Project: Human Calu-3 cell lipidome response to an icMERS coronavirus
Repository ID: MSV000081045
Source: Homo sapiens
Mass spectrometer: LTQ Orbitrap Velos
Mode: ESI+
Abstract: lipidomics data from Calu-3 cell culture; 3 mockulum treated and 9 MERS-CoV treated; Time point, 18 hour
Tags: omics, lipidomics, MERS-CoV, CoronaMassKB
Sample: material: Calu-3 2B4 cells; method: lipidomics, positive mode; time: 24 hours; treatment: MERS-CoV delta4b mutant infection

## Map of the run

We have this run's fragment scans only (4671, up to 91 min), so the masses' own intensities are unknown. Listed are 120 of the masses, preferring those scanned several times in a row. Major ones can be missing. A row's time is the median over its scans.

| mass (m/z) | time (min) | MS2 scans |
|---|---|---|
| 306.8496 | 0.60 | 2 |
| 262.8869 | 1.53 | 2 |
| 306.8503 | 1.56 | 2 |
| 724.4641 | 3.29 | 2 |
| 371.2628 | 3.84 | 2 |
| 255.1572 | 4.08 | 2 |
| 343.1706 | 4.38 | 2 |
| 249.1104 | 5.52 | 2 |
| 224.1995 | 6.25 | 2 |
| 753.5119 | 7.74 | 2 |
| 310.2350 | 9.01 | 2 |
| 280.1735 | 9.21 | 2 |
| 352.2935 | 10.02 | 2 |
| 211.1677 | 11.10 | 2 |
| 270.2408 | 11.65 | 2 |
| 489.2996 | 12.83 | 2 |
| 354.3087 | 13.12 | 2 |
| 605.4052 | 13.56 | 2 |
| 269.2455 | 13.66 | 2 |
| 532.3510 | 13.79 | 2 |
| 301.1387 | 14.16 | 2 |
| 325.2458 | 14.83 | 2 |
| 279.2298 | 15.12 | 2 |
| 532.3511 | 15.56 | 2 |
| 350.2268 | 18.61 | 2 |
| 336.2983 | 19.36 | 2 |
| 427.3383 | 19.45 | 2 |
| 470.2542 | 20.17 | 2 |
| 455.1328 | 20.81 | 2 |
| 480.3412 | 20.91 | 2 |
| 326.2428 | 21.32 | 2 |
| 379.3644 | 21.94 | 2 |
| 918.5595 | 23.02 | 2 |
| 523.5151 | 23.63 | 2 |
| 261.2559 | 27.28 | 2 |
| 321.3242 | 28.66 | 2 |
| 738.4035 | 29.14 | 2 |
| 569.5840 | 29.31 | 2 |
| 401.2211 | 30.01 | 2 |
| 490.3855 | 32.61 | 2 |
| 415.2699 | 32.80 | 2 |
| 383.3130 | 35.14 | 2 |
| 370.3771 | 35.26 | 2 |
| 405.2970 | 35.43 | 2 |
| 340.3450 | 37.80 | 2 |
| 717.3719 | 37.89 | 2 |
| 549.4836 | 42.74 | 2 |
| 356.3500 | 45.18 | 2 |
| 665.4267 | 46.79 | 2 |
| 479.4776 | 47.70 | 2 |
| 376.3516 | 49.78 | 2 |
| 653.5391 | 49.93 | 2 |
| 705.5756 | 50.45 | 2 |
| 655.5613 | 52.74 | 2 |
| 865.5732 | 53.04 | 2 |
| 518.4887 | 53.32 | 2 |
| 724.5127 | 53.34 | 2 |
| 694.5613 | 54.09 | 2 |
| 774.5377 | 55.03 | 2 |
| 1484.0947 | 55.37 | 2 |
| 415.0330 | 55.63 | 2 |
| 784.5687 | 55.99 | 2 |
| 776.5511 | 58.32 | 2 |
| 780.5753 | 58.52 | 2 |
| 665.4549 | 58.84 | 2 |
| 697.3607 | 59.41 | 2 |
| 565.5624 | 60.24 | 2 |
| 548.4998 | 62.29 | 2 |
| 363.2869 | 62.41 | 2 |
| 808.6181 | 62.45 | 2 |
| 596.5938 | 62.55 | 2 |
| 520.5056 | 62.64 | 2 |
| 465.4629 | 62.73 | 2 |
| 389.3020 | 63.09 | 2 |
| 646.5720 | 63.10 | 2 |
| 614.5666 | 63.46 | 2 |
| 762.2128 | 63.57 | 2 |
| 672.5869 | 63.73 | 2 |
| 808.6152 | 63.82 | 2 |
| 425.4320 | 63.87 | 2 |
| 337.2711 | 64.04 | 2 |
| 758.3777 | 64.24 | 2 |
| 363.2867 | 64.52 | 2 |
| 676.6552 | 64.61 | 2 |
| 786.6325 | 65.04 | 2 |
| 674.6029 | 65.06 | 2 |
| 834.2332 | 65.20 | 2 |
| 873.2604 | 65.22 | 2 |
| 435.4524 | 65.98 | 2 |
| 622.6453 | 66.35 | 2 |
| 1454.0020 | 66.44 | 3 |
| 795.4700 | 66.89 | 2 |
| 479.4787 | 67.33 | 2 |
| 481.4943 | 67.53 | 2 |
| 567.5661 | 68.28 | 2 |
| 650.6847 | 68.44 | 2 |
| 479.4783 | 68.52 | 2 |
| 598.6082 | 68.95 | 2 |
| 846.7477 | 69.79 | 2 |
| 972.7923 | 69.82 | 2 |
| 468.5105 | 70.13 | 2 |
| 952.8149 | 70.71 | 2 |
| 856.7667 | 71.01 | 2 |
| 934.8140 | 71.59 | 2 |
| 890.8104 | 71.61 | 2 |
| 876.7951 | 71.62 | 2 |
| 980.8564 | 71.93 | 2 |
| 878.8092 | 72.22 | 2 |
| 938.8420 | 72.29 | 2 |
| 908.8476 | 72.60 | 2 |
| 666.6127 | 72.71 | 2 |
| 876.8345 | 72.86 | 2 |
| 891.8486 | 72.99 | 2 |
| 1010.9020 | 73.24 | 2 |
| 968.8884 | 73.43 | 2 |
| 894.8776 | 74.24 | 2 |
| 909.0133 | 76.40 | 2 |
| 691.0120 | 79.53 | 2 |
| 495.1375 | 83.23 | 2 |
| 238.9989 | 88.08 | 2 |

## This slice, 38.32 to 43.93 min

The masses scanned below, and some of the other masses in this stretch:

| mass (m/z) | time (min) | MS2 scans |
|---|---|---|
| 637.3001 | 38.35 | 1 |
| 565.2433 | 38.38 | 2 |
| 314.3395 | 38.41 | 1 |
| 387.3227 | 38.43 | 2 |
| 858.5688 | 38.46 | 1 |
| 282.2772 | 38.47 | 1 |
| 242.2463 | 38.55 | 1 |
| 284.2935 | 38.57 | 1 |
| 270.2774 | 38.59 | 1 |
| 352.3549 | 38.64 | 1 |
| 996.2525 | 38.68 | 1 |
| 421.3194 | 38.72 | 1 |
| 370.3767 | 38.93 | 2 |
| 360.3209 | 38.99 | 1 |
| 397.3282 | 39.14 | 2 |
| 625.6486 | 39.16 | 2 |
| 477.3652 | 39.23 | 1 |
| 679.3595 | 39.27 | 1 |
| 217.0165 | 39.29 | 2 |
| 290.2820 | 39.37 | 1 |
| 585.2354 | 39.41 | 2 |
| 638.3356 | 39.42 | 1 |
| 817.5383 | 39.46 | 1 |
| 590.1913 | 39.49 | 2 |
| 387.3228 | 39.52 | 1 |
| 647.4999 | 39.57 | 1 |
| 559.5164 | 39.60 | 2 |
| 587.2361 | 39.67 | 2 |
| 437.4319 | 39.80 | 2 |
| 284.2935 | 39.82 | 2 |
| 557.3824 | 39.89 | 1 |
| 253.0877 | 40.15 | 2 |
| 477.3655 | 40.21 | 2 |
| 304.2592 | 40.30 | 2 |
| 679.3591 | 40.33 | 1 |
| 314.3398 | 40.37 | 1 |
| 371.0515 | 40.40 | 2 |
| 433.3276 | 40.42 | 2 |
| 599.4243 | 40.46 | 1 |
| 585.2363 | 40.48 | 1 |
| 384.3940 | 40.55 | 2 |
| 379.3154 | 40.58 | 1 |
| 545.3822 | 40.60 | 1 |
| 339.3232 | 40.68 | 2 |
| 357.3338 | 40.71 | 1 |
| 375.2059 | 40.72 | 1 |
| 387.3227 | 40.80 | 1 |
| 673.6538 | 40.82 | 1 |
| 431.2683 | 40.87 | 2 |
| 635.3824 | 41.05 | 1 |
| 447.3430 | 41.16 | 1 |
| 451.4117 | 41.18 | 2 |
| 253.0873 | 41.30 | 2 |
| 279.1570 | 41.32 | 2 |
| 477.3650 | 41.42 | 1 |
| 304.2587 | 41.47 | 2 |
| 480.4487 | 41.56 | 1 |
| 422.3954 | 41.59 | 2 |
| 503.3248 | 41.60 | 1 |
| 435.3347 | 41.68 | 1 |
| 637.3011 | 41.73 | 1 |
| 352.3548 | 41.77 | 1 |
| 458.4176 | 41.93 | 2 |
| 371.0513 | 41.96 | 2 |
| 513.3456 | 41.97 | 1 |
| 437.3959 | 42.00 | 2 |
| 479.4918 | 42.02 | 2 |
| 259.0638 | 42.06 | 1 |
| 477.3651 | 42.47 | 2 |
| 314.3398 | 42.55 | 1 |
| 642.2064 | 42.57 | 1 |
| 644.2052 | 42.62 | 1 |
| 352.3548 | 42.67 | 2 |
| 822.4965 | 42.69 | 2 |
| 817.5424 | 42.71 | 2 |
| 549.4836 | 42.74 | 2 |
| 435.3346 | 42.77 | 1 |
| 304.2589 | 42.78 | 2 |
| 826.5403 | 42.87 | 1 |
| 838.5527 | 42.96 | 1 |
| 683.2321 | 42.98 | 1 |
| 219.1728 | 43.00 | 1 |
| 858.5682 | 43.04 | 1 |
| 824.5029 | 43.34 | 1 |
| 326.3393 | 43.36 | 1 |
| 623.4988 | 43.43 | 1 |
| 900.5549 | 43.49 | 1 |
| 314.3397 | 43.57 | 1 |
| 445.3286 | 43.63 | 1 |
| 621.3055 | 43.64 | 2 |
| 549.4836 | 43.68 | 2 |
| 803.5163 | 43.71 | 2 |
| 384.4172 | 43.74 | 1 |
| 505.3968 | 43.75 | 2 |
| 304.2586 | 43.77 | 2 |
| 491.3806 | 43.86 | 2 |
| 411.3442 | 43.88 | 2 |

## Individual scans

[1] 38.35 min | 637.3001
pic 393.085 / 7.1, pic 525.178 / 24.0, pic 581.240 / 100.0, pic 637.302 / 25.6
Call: Losses from the precursor: C4H8 to 581.240. Tentative formulas, best first: C29H49O15+ 0.42; C27H50NaO15+ 0.09. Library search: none.

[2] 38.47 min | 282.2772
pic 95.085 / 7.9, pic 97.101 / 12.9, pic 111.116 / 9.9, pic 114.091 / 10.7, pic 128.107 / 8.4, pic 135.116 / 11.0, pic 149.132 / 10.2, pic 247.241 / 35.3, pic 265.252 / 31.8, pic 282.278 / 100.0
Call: A weak lead: FA 18:1 amide, C18H35NO, [M+H]+.
Peaks:
- 282.278 = C18H36NO+ (precursor)
- 265.252 = C18H33O+ loss of NH3
- 247.241 = C18H31+ loss of H2O + NH3
- 149.132 = C11H17+
- 135.116 = C10H15+
- 128.107 = C7H14NO+
- 114.091 = C6H12NO+
- 111.116 = C8H15+
- 97.101 = C7H13+
- 95.085 = C7H11+

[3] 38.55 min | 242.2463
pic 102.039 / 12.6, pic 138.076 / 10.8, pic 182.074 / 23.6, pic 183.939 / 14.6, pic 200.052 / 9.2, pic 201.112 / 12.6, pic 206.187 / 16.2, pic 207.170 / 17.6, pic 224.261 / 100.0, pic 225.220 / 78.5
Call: Ion formula probably C15H32NO+. Much of the strong signal is not assigned to this ion.

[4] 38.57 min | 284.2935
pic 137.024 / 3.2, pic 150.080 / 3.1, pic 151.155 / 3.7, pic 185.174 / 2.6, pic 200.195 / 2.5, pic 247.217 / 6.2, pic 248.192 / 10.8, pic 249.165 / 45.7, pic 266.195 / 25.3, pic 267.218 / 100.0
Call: Ion formula probably C18H38NO+. A better scan would help confirm this. Much of the strong signal is not assigned to this ion.

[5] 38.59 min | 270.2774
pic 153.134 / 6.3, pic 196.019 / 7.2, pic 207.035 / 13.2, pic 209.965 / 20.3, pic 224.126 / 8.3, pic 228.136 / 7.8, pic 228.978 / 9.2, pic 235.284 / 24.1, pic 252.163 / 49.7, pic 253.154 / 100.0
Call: Ion formula probably C17H36NO+. A better scan would help confirm this. Much of the strong signal is not assigned to this ion.

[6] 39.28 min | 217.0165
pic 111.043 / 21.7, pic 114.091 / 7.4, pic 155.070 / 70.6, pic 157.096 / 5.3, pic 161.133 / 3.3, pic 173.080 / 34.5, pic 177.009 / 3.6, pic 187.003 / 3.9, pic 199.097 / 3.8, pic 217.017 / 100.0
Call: By mass alone: 111.043 C6H7O2+. No confident formula. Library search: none.

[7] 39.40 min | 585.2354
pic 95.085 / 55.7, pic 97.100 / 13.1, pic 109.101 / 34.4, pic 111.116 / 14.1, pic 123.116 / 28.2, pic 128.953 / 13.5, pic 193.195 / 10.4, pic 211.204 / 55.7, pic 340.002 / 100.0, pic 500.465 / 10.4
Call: By mass alone: 123.116 C9H15+, 111.116 C8H15+, 109.101 C8H13+, 95.085 C7H11+. No confident formula. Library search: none.

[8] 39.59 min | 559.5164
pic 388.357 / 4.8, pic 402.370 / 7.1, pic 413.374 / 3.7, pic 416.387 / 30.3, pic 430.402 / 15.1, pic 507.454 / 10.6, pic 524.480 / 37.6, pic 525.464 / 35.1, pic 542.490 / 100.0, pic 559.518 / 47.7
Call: Ion formula probably C36H67N2O2+.
Peaks:
- 559.518 = C36H67N2O2+ (precursor)
- 542.490 = C36H64NO2+ loss of NH3
- 524.480 = C36H62NO+ loss of H2O + NH3
- 430.402 = C29H52NO+
- 416.387 = C28H50NO+
- 388.357 = C26H46NO+

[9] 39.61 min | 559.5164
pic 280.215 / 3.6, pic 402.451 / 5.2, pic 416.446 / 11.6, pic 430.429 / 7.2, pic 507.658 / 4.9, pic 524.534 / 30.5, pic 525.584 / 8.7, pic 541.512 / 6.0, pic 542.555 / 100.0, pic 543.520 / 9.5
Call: Ion formula probably C36H67N2O2+. A better scan would help confirm this. Much of the strong signal is not assigned to this ion.

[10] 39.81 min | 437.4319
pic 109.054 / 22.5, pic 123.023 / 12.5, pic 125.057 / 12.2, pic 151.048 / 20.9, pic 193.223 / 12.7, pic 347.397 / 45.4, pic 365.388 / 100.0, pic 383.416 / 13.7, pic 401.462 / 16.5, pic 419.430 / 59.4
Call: Ion formula probably C29H57O2+. A better scan would help confirm this. Much of the strong signal is not assigned to this ion.

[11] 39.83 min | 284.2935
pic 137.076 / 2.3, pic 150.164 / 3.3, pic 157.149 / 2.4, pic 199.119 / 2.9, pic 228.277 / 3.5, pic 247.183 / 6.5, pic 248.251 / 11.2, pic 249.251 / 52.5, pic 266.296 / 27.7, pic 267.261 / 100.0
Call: Ion formula probably C18H38NO+. A better scan would help confirm this. Much of the strong signal is not assigned to this ion.

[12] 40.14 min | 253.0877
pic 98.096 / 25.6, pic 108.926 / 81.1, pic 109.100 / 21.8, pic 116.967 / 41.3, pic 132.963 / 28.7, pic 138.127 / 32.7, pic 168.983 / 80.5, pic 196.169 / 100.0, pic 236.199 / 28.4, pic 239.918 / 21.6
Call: By mass alone: 109.100 C8H13+. No confident formula. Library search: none.

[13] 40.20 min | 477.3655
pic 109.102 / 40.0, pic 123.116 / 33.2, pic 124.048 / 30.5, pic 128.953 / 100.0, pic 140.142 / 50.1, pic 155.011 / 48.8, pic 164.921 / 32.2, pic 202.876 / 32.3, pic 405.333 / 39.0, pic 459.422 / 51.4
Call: Ion formula probably C28H49N2O4+. A better scan would help confirm this.

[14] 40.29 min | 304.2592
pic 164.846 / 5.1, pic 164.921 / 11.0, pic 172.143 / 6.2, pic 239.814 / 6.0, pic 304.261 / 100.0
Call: Ion formula C18H35NNaO+; adduct and structure open. Another ion of the same compound would help confirm this.

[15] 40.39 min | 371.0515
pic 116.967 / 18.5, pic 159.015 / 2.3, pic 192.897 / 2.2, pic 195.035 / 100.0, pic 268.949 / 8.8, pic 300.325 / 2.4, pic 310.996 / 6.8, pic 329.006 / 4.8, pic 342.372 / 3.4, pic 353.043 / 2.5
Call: Reads as metal adduct ion.

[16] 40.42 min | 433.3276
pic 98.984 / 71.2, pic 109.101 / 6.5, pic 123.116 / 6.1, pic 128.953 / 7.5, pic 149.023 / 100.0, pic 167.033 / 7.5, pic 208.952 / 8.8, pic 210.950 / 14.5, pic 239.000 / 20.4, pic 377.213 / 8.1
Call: Ion formula probably C27H45O4+.

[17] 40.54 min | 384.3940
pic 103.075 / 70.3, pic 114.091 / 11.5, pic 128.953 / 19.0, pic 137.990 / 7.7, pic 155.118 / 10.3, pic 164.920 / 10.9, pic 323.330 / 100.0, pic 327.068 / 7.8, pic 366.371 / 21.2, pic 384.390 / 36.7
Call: By mass alone: 114.091 C6H12NO+, 103.075 C5H11O2+. No confident formula. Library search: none.

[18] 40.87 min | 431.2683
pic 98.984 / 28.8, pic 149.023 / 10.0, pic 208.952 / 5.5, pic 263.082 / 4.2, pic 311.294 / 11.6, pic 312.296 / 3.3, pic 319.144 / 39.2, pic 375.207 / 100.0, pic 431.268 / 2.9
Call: Losses from the precursor: C4H8 to 375.207. Tentative formulas, best first: C26H40O3P+ 0.09. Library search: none.

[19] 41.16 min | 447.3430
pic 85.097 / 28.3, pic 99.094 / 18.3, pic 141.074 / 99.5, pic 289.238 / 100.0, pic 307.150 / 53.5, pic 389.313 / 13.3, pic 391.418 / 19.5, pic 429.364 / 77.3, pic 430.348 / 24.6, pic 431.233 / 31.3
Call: Ion formula probably C28H47O4+. Much of the strong signal is not assigned to this ion.

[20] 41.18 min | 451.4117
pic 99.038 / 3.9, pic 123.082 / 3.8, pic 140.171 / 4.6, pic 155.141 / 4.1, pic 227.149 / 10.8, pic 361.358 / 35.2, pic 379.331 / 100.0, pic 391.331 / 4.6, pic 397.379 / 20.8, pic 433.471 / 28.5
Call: Ion formula C29H55O3+; adduct and structure open. A better scan would help confirm this. Much of the strong signal is not assigned to this ion.

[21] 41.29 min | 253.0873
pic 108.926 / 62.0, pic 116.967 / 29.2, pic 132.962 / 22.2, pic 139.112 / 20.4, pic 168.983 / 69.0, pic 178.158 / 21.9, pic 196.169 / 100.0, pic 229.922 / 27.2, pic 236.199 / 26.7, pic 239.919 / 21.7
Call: By mass alone: 139.112 C9H15O+. No confident formula. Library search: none.

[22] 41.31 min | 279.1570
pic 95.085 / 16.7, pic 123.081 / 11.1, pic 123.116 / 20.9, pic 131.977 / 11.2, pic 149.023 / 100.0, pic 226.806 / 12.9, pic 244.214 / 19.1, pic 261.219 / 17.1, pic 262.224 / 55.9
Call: Ion C16H23O4+, likely [M+H]+ of C16H22O4; structure open. Class: Benzene and substituted derivatives. A better scan would help confirm this.
Candidates for C16H22O4 [M+H]+, with the chance of each:
- 11% Dibutyl phthalate, CCCCOC(=O)c1ccccc1C(=O)OCCCC
- 3% Octyl hydrogen phthalate, CCCCCCCCOC(=O)c1ccccc1C(=O)O
- 3% Diisobutyl phthalate, CC(C)COC(=O)c1ccccc1C(=O)OCC(C)C
- 83% something else
Peaks:
- 149.023 = C8H5O3+
- 123.116 = C9H15+
- 123.081 = C8H11O+
- 95.085 = C7H11+

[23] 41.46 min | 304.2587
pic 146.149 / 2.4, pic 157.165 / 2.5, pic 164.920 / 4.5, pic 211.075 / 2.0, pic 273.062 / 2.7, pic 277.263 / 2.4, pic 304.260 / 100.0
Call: Ion formula C18H35NNaO+; adduct and structure open. Another ion of the same compound would help confirm this.

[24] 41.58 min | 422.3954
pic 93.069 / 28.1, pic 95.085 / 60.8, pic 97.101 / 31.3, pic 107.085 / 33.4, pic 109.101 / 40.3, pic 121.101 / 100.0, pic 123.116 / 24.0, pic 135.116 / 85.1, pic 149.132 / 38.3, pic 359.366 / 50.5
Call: Ion formula probably C27H52NO2+.
Peaks:
- 359.366 = C26H47+ loss of CH5NO2
- 149.132 = C11H17+
- 135.116 = C10H15+
- 123.116 = C9H15+
- 121.101 = C9H13+
- 109.101 = C8H13+
- 107.085 = C8H11+
- 97.101 = C7H13+
- 95.085 = C7H11+
- 93.069 = C7H9+

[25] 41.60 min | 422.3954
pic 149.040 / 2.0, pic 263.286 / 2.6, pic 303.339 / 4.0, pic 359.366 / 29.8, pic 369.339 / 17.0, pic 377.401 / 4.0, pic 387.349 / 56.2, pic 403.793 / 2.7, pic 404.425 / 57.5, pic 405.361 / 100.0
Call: Ion formula probably C27H52NO2+. A better scan would help confirm this.

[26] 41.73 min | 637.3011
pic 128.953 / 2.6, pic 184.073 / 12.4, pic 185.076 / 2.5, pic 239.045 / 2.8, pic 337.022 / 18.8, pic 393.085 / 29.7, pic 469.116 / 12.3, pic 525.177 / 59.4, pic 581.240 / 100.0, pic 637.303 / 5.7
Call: Losses from the precursor: C4H8 to 581.240. Tentative formulas, best first: C28H46N4NaO11+ 0.11. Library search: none.

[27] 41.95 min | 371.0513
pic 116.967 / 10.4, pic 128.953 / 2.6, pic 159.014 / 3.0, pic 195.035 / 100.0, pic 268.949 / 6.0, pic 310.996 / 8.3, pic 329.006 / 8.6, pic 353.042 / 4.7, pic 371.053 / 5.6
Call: Reads as metal adduct ion.

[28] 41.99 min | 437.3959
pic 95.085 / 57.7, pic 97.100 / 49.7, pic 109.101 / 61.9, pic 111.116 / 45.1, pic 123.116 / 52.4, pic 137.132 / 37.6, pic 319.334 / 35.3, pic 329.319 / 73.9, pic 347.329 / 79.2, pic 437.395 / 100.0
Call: Ion formula probably C28H53O3+.
Peaks:
- 437.395 = C28H53O3+ (precursor)
- 347.329 = C24H43O+ loss of C4H10O2
- 319.334 = C23H43+
- 137.132 = C10H17+
- 123.116 = C9H15+
- 111.116 = C8H15+
- 109.101 = C8H13+
- 97.100 = C7H13+
- 95.085 = C7H11+

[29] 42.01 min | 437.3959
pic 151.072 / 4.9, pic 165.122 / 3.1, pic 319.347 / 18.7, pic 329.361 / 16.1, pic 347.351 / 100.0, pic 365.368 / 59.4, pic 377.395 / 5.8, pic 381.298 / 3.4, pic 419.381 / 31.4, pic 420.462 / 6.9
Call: Ion formula probably C28H53O3+. A better scan would help confirm this.

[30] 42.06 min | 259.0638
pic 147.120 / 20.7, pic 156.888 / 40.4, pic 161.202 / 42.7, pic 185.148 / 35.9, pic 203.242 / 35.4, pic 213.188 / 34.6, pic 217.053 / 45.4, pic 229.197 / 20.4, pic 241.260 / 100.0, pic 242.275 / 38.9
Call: Losses from the precursor: C2H2O to 217.053. No confident formula. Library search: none.

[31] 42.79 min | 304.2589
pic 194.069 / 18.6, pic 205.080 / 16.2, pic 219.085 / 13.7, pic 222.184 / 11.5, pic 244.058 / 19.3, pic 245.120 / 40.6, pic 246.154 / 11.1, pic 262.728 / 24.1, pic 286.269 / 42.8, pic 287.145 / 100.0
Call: Ion formula C18H35NNaO+; adduct and structure open. Another ion of the same compound would help confirm this. Much of the strong signal is not assigned to this ion.

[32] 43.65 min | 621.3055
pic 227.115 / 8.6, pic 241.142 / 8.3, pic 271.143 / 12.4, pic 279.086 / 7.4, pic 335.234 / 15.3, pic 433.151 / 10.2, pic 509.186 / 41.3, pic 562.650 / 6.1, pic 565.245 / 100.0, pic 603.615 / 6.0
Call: Ion C33H51O7P2+, likely [M+H]+ of C33H50O7P2; structure open. Class: Benzene and substituted derivatives. A better scan would help confirm this.
Candidates for C33H50O7P2 [M+H]+, with the chance of each:
- 29% CC(C)(C)c1ccc(OP2OCC3(CO2)COP(=O)(Oc2ccc(C(C)(C)C)cc2C(C)(C)C)OC3)c(C(C)(C)C)c1
- 3% CC(C)(C)c1ccc(OP2(=O)OCC3(CO2)COP(=O)(c2ccc(C(C)(C)C)cc2C(C)(C)C)OC3)c(C(C)(C)C)c1 (in silico)
- 68% something else
Peaks:
- 565.245 = C29H43O7P2+ loss of C4H8
- 335.234 = C17H36O4P+
- 241.142 = C13H21O4+

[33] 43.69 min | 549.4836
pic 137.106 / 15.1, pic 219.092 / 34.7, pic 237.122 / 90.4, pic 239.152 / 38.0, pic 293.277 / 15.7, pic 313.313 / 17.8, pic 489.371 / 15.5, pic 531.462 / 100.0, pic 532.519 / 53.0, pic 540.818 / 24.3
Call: Ion formula C35H65O4+; adduct and structure open. A better scan would help confirm this.

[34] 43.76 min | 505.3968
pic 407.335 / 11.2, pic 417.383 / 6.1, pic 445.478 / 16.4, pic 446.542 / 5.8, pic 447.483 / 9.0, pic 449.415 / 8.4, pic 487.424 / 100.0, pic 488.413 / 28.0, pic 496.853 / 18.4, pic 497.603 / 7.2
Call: Ion formula probably C30H53N2O4+. A better scan would help confirm this.

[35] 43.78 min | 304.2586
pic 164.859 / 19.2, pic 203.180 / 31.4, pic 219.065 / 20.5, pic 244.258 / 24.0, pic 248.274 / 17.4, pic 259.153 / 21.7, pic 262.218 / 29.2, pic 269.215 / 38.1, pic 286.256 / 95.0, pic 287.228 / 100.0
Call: Ion formula C18H35NNaO+; adduct and structure open. Another ion of the same compound would help confirm this. Much of the strong signal is not assigned to this ion.

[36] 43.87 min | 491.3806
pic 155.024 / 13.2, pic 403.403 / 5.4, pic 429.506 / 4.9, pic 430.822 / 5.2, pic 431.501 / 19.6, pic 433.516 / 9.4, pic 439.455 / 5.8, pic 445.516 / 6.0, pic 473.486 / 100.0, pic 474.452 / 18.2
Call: Ion formula probably C29H51N2O4+. A better scan would help confirm this.

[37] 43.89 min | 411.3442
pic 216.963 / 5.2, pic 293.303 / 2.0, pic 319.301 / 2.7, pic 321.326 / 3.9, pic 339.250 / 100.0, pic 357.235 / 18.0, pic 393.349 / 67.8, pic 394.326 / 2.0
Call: Ion formula probably C25H47O4+. A better scan would help confirm this.

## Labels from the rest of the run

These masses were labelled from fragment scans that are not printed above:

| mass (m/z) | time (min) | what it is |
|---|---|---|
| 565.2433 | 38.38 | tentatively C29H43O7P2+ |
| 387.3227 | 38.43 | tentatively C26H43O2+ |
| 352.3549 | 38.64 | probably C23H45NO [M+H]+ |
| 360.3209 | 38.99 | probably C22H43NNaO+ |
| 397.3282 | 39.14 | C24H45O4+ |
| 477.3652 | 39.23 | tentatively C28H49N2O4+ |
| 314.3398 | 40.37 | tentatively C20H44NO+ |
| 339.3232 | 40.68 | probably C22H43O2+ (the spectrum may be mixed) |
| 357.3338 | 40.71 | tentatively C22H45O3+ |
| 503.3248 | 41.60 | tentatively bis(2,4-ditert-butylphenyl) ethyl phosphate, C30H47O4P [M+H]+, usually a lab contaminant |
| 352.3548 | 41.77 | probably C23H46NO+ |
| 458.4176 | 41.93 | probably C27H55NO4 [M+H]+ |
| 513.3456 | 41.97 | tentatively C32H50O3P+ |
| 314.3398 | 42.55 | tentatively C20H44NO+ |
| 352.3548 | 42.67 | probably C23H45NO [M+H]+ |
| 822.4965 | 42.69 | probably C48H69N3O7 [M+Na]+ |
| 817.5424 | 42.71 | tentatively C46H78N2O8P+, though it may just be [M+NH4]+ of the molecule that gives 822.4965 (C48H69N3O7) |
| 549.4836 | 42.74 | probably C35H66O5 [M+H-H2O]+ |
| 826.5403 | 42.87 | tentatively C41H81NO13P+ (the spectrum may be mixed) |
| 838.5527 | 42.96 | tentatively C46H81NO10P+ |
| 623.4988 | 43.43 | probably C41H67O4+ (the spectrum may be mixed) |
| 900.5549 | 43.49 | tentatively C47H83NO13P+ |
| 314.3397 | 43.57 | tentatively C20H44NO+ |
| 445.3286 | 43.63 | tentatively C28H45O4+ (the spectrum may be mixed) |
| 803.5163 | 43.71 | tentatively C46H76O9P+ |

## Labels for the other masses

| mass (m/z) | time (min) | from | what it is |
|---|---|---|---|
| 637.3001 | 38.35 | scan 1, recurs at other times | unknown (perhaps background, or a peak's tail) |
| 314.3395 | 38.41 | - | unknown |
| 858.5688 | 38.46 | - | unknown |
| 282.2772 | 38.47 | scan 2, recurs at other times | tentatively FA 18:1 amide, C18H35NO [M+H]+, usually a lab contaminant (perhaps background, or a peak's tail) |
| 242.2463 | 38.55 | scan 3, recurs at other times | tentatively C15H32NO+ (the spectrum may be mixed) (perhaps background, or a peak's tail) |
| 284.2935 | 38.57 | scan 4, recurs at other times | tentatively C18H38NO+ (the spectrum may be mixed) (perhaps background, or a peak's tail) |
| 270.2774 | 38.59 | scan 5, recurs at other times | tentatively C17H36NO+ (the spectrum may be mixed) (perhaps background, or a peak's tail) |
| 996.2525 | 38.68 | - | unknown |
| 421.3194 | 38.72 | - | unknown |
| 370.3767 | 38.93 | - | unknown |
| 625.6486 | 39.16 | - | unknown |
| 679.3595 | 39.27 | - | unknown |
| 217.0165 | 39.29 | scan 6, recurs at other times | unknown (perhaps background, or a peak's tail) |
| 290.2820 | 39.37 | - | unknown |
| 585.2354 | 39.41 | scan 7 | unknown |
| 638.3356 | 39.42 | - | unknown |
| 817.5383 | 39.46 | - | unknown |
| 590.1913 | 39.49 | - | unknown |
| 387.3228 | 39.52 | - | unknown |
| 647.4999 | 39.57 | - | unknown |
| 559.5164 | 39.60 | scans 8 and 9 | tentatively C36H67N2O2+ |
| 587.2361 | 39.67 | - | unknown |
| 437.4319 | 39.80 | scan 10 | tentatively C29H57O2+ (the spectrum may be mixed) |
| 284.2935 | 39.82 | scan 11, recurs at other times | tentatively C18H38NO+ (the spectrum may be mixed) (perhaps background, or a peak's tail) |
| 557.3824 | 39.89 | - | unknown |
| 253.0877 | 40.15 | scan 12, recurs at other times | unknown (perhaps background, or a peak's tail) |
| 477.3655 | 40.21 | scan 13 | tentatively C28H49N2O4+ |
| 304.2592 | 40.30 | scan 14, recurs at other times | probably C18H35NNaO+ (perhaps background, or a peak's tail) |
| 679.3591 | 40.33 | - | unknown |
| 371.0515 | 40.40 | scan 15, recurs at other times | probably a metal adduct ion (perhaps background, or a peak's tail) |
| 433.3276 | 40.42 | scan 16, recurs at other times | tentatively C27H45O4+ (perhaps background, or a peak's tail) |
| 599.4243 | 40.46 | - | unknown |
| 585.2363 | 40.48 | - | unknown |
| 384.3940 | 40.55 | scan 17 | unknown |
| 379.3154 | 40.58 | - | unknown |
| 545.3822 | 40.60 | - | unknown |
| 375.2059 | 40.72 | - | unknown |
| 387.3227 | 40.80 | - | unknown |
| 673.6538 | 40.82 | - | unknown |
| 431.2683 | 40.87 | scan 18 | unknown |
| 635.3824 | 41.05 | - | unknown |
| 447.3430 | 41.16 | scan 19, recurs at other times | tentatively C28H47O4+ (the spectrum may be mixed) (perhaps background, or a peak's tail) |
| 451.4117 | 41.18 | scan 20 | probably C29H55O3+ (the spectrum may be mixed) |
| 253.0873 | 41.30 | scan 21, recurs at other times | unknown (perhaps background, or a peak's tail) |
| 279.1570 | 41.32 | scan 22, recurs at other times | probably C16H22O4 [M+H]+ (perhaps background, or a peak's tail) |
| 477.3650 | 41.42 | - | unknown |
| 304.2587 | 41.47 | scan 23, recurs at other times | probably C18H35NNaO+ (perhaps background, or a peak's tail) |
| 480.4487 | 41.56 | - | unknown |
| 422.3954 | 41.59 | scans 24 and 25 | tentatively C27H52NO2+ |
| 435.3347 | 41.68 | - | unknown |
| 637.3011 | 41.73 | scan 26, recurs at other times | unknown (perhaps background, or a peak's tail) |
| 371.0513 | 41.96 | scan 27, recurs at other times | probably a metal adduct ion (perhaps background, or a peak's tail) |
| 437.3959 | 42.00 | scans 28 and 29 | tentatively C28H53O3+ |
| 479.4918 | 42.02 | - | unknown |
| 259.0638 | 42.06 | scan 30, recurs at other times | unknown (perhaps background, or a peak's tail) |
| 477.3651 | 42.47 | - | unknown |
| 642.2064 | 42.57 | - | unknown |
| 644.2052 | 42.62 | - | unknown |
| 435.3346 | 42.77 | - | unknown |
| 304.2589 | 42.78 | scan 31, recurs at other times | probably C18H35NNaO+ (the spectrum may be mixed) (perhaps background, or a peak's tail) |
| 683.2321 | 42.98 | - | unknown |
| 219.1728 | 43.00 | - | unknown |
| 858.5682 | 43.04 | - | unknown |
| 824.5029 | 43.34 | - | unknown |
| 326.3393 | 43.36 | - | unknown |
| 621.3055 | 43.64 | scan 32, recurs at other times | probably C33H50O7P2 [M+H]+ (perhaps background, or a peak's tail) |
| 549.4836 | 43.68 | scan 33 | probably C35H65O4+ |
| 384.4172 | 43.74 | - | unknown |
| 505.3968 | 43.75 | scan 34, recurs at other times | tentatively C30H53N2O4+ (perhaps background, or a peak's tail) |
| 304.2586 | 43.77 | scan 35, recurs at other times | probably C18H35NNaO+ (the spectrum may be mixed) (perhaps background, or a peak's tail) |
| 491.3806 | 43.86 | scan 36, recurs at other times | tentatively C29H51N2O4+ (perhaps background, or a peak's tail) |
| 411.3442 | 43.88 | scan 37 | tentatively C25H47O4+ |